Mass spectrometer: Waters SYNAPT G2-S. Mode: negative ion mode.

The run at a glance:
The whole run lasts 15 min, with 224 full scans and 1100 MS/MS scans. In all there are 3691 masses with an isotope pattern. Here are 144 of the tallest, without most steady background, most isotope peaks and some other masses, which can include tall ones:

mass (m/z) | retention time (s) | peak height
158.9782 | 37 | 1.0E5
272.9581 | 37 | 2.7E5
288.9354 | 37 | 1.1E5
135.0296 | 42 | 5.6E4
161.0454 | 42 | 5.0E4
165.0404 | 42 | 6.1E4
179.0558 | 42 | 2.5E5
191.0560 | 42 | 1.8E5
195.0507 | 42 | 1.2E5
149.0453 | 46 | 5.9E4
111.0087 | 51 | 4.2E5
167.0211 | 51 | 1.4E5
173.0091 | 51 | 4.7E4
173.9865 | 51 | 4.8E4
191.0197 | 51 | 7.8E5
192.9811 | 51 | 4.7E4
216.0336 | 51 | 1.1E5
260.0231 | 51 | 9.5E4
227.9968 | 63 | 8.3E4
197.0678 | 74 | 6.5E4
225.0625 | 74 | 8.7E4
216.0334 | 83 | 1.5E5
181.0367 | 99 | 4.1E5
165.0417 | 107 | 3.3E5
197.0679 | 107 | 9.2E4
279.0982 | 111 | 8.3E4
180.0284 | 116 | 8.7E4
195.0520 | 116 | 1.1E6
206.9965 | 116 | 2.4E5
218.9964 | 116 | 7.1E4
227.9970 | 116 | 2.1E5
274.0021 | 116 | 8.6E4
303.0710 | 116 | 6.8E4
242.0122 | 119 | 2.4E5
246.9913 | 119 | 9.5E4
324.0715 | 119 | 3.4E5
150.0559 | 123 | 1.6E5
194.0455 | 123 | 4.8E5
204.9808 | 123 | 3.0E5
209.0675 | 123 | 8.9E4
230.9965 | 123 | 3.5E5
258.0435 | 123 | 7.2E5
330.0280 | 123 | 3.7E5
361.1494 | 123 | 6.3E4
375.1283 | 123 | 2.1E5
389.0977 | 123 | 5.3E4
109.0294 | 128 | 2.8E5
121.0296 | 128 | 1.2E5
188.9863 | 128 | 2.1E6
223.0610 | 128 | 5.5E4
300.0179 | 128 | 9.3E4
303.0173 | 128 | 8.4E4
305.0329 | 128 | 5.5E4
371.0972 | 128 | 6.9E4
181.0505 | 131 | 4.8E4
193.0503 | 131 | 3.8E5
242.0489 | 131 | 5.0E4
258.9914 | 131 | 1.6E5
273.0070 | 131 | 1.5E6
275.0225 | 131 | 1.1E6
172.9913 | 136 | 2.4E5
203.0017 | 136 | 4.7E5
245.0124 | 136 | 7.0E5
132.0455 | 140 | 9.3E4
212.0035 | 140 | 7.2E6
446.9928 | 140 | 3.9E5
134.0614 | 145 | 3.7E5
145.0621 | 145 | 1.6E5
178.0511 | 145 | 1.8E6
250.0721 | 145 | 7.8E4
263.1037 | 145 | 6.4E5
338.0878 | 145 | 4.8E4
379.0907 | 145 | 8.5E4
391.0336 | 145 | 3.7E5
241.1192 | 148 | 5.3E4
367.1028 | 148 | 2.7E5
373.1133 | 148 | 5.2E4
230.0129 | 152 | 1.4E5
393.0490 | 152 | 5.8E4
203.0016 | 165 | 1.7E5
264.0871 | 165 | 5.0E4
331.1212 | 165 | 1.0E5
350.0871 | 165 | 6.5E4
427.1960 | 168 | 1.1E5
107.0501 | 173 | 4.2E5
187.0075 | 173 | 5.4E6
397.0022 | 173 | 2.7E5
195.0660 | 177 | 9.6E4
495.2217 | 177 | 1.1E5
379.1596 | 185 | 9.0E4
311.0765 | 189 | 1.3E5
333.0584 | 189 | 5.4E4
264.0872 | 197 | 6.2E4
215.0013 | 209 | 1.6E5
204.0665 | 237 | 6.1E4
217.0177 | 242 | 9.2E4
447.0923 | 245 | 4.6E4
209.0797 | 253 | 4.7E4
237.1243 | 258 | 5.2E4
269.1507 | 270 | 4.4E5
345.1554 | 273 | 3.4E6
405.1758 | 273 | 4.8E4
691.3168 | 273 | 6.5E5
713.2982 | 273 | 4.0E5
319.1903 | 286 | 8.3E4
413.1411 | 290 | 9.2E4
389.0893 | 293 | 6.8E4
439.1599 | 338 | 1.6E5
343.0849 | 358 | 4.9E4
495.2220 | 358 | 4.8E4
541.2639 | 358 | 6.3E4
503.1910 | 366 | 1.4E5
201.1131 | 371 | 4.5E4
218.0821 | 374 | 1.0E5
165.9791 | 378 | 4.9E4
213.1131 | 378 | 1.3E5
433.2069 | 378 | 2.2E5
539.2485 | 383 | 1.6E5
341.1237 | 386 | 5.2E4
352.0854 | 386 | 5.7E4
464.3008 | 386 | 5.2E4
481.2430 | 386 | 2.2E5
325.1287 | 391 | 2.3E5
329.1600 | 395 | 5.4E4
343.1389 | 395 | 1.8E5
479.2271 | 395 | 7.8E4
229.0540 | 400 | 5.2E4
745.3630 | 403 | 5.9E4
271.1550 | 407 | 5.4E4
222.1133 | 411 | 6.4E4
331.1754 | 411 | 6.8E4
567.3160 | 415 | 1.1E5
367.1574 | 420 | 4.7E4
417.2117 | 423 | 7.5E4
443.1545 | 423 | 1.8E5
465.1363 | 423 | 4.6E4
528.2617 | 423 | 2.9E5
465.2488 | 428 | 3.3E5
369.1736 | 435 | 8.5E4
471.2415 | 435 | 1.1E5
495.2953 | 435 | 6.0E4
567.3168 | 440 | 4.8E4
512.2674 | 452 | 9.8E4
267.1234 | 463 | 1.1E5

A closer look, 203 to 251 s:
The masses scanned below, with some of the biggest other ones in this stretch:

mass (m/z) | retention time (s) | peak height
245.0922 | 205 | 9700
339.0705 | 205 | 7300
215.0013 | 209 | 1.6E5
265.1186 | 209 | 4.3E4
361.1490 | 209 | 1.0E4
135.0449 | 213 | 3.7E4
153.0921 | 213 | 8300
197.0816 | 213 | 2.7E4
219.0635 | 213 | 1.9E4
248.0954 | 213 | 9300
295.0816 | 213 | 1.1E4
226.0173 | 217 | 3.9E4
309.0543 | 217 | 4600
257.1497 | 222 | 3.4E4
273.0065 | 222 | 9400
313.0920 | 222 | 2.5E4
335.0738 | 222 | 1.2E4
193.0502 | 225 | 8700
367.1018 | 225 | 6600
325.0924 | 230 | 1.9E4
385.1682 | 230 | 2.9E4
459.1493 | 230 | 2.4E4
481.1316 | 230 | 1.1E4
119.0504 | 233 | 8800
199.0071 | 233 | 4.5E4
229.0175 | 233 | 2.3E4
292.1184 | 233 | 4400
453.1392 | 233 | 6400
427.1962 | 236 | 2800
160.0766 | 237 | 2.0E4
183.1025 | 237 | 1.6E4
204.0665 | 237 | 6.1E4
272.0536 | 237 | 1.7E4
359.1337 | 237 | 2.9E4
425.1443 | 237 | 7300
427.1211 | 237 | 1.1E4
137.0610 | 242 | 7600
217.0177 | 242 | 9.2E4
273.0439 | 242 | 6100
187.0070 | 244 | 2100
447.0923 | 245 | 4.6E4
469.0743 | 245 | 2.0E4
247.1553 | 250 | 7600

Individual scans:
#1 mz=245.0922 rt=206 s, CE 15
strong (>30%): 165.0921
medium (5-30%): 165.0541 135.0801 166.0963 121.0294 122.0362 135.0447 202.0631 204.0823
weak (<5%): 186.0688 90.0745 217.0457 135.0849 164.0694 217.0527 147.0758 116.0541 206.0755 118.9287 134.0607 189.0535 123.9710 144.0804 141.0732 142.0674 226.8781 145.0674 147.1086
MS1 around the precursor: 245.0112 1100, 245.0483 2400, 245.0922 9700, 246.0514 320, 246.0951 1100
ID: Ion formula probably C13H13N2O3-. This scan alone may not settle the call.

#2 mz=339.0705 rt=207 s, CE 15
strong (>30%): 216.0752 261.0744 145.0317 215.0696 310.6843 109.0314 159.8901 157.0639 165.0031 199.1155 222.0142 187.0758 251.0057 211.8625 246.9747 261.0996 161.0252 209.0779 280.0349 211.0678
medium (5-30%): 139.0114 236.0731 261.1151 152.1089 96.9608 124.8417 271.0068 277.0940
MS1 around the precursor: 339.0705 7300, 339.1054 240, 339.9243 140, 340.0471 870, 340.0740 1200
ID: Ion formula probably C15H15O9-. This scan alone may not settle the call. Some main peaks are unassigned, so the spectrum may be mixed.

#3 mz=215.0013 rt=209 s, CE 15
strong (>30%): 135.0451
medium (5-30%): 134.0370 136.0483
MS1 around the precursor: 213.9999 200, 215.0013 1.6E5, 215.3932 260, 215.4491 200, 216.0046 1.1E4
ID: Ion formula C8H7O5S-; adduct and structure open. (p = 1.00).
Peaks:
135.0451: C8H7O2- loss of SO3

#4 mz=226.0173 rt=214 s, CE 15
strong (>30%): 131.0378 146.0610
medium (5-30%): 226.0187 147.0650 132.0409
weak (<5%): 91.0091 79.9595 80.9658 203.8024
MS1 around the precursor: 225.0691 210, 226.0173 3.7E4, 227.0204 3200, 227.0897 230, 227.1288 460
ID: Likely formula C9H9NO4S ([M-H]-, ion C9H8NO4S-). (p = 0.77).
Peaks:
146.0610: C9H8NO- loss of SO3
226.0187: C9H8NO4S- (precursor)
Chance of each structure for C9H9NO4S [M-H]-:
8% Cn1ccc2cc(OS(=O)(=O)O)ccc21 (in silico)
4% Cn1cc(OS(=O)(=O)O)c2ccccc21 (in silico)
88% none of these

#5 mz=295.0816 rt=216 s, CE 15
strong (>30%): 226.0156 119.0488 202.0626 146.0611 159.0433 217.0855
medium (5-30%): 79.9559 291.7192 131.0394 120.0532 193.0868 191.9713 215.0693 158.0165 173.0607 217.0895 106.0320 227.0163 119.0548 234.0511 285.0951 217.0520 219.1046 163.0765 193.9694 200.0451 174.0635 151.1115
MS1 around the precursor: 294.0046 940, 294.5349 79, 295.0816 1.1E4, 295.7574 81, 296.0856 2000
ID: Ion formula probably C14H15O7-. Some main peaks are unassigned, so the spectrum may be mixed.

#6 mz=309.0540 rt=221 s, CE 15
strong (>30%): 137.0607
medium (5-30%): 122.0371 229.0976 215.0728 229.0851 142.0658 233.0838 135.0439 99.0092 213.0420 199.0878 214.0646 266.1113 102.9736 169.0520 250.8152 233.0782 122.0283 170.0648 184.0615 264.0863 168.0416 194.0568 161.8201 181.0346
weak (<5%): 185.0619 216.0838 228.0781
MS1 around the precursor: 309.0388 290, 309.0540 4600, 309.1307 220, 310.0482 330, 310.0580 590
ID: Precursor loses SO3 to 229.0976. Tentative formulas, best first: C13H13N2O5S-, score 0.54. If right, neutral C13H14N2O5S, [M-H]-. Under C13H13N2O5S-: peaks explained: 233.0838 C13H13O4-, 229.0976 C13H13N2O2-, 215.0728 C13H11O3-, 199.0878 C12H11N2O-, 185.0619 C12H9O2-, 184.0615 C8H10NO4-, 181.0346 C9H9O2S-, 169.0520 C8H9O4-, 142.0658 C10H8N-, 137.0607 C8H9O2-, 135.0439 C8H7O2-, 122.0283 C3H8NO2S-, 99.0092 C4H3O3-.

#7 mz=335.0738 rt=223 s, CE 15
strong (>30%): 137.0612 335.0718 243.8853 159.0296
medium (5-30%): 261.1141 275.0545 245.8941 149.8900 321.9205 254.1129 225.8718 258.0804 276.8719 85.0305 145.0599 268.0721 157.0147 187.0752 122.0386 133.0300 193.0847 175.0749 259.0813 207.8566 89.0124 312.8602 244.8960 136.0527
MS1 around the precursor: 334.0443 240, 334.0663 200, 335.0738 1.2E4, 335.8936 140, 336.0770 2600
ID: Ion formula probably C14H16NaO8-. Another ion of the same compound would help confirm this. (p = 0.77).
Peaks:
85.0305: C4H5O2-
133.0300: C8H5O2-
137.0612: C8H9O2-
157.0147: C6H5O5-
159.0296: C6H7O5-
175.0749: C9H12NaO2-
275.0545: C12H12NaO6- loss of C2H4O2
335.0718: C14H16NaO8- (precursor)

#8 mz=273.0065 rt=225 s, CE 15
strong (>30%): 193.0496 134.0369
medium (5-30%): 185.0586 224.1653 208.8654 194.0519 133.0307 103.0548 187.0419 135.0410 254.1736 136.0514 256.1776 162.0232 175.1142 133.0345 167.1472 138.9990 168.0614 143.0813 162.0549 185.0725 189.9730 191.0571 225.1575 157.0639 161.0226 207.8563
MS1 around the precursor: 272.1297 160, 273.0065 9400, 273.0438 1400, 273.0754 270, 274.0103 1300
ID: Likely formula C10H10O7S ([M-H]-, ion C10H9O7S-). This scan alone may not settle the call. (p = 0.77).
Peaks:
103.0548: C8H7-
133.0307: C8H5O2-
193.0496: C10H9O4- loss of SO3
Chance of each structure for C10H10O7S [M-H]-:
5% ferulic acid 4-sulfate, COc1cc(C=CC(=O)O)ccc1OS(=O)(=O)O
5% methyl 3-(4-hydroxy-3-sulfooxyphenyl)prop-2-enoate, COC(=O)C=Cc1ccc(O)c(OS(=O)(=O)O)c1
90% none of these

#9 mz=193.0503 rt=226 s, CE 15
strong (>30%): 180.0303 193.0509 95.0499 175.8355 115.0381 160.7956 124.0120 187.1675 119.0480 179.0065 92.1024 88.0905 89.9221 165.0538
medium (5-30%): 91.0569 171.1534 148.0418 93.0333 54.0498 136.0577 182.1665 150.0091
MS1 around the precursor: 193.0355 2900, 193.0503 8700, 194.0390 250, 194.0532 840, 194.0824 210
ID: Comes out with scan 8, which has this ion among its fragments, so it may be a piece formed before the scan. Without that clue: Ion formula probably C10H9O4-. This scan alone may not settle the call. Some main peaks are unassigned, so the spectrum may be mixed.

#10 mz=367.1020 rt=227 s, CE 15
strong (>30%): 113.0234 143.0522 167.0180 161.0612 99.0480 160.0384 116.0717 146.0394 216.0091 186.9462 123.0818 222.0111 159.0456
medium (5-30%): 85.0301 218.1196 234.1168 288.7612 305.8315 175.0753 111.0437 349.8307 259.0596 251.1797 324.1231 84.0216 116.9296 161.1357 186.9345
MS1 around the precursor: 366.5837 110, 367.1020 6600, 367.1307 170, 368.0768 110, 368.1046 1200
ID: Unassigned.

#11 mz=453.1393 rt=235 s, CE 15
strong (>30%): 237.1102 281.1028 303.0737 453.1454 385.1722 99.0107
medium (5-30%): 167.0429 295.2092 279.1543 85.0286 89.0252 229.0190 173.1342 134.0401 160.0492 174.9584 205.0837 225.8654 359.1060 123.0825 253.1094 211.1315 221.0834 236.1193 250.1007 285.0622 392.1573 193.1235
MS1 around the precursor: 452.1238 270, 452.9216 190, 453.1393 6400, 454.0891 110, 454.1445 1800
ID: No confident match or formula.

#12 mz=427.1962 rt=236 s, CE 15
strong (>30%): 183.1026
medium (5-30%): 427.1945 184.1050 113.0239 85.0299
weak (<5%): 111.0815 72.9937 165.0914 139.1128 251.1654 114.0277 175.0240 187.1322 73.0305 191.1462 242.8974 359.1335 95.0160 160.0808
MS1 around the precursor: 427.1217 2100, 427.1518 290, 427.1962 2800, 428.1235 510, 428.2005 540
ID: Ion formula probably C21H31O9-. Another ion of the same compound would help confirm this. (p = 0.59) The spectrum may be mixed.
Peaks:
85.0299: C4H5O2-
113.0239: C5H5O3-
183.1026: C10H15O3-
427.1945: C21H31O9- (precursor)

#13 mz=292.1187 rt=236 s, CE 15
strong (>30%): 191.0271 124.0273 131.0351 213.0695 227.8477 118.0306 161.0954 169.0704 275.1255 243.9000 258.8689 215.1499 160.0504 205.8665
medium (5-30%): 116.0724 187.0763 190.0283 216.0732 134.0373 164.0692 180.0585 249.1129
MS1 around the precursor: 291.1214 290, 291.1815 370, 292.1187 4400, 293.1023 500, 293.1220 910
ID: Ion formula probably C15H18NO5-. This scan alone may not settle the call. Some main peaks are unassigned, so the spectrum may be mixed.

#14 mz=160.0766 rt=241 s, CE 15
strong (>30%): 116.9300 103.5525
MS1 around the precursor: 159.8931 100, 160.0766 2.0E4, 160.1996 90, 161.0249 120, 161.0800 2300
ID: Ion formula probably C10H10NO-. This scan alone may not settle the call. Some main peaks are unassigned, so the spectrum may be mixed.

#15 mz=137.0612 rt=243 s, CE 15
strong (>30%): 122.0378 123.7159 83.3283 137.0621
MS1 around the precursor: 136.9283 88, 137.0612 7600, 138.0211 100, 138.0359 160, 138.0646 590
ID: Ion formula C8H9O2-; adduct and structure open. May be an in-source fragment. (p = 0.90)

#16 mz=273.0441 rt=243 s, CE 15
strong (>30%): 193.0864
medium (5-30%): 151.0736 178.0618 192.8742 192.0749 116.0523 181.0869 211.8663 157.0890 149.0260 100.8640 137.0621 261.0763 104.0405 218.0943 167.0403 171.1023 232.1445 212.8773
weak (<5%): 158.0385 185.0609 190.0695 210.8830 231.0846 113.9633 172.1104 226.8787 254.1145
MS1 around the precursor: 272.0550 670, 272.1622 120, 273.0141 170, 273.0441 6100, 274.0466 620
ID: Ion formula probably C11H13O6S-. (p = 0.69).
Peaks:
137.0621: C8H9O2-
149.0260: C8H5O3-
181.0869: C10H13O3- loss of CO3S
193.0864: C11H13O3- loss of SO3

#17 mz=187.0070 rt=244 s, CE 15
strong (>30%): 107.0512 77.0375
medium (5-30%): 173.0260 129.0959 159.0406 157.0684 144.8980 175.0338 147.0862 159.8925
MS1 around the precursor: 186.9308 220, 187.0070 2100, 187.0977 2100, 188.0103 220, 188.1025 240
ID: Ion formula probably C7H7O4S-. Some main peaks are unassigned, so the spectrum may be mixed. The spectrum may be mixed.

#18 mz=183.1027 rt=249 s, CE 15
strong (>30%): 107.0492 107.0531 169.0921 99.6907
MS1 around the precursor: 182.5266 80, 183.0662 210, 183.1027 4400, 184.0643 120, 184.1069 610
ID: Ion formula C10H15O3-; adduct and structure open. Some main peaks are unassigned, so the spectrum may be mixed.

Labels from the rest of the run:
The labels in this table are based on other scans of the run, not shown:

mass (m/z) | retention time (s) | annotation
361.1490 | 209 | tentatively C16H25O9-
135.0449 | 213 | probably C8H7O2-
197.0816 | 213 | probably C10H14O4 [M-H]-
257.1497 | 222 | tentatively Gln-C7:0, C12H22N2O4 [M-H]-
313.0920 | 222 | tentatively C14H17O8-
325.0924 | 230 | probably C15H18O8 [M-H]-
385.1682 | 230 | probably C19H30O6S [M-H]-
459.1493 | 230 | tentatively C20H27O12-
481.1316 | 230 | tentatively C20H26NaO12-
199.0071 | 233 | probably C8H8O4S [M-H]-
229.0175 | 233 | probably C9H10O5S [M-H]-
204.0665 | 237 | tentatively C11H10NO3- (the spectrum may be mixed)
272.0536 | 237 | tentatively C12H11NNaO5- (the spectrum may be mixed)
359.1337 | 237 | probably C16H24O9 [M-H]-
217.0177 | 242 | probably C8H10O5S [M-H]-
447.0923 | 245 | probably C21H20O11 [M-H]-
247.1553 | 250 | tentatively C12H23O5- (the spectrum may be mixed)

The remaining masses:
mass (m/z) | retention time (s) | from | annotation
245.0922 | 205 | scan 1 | tentatively C13H13N2O3-
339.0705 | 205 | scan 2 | tentatively C15H15O9- (the spectrum may be mixed)
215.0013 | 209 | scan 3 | C8H7O5S-
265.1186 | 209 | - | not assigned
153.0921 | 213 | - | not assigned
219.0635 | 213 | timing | probably [M+Na-2H]- of the molecule that gives 197.0816 (C10H14O4)
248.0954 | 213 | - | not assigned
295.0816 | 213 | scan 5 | tentatively C14H15O7- (the spectrum may be mixed)
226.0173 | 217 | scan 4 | probably C9H9NO4S [M-H]-
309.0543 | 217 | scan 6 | not assigned
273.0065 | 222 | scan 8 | probably C10H10O7S [M-H]-
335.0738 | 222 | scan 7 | tentatively C14H16NaO8-
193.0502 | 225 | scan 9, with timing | C10H9O4-, probably an in-source fragment of the molecule that gives 273.0065 (C10H10O7S)
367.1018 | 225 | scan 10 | not assigned
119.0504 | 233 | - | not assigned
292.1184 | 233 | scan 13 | tentatively C15H18NO5- (the spectrum may be mixed)
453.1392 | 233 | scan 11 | not assigned
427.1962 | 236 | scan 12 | tentatively C21H31O9- (the spectrum may be mixed)
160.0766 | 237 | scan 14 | tentatively C10H10NO- (the spectrum may be mixed)
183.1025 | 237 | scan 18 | probably C10H15O3- (the spectrum may be mixed)
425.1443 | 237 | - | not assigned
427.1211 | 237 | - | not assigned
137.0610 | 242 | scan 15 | probably C8H9O2-
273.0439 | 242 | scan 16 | tentatively C11H13O6S-
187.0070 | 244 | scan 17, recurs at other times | tentatively C7H7O4S- (the spectrum may be mixed) (perhaps background, or a peak's tail)
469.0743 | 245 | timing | probably [M+Na-2H]- of the molecule that gives 447.0923 (C21H20O11)

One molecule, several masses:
- At 213 s, 2 masses probably come from one molecule, C10H14O4: 197.0816 [M-H]- and 219.0635 [M+Na-2H]-.
- At 222 s, 2 masses probably come from one molecule, C10H10O7S: 273.0065 [M-H]- and 193.0502 fragment.
- At 245 s, 2 masses probably come from one molecule, C21H20O11: 447.0923 [M-H]- and 469.0743 [M+Na-2H]-.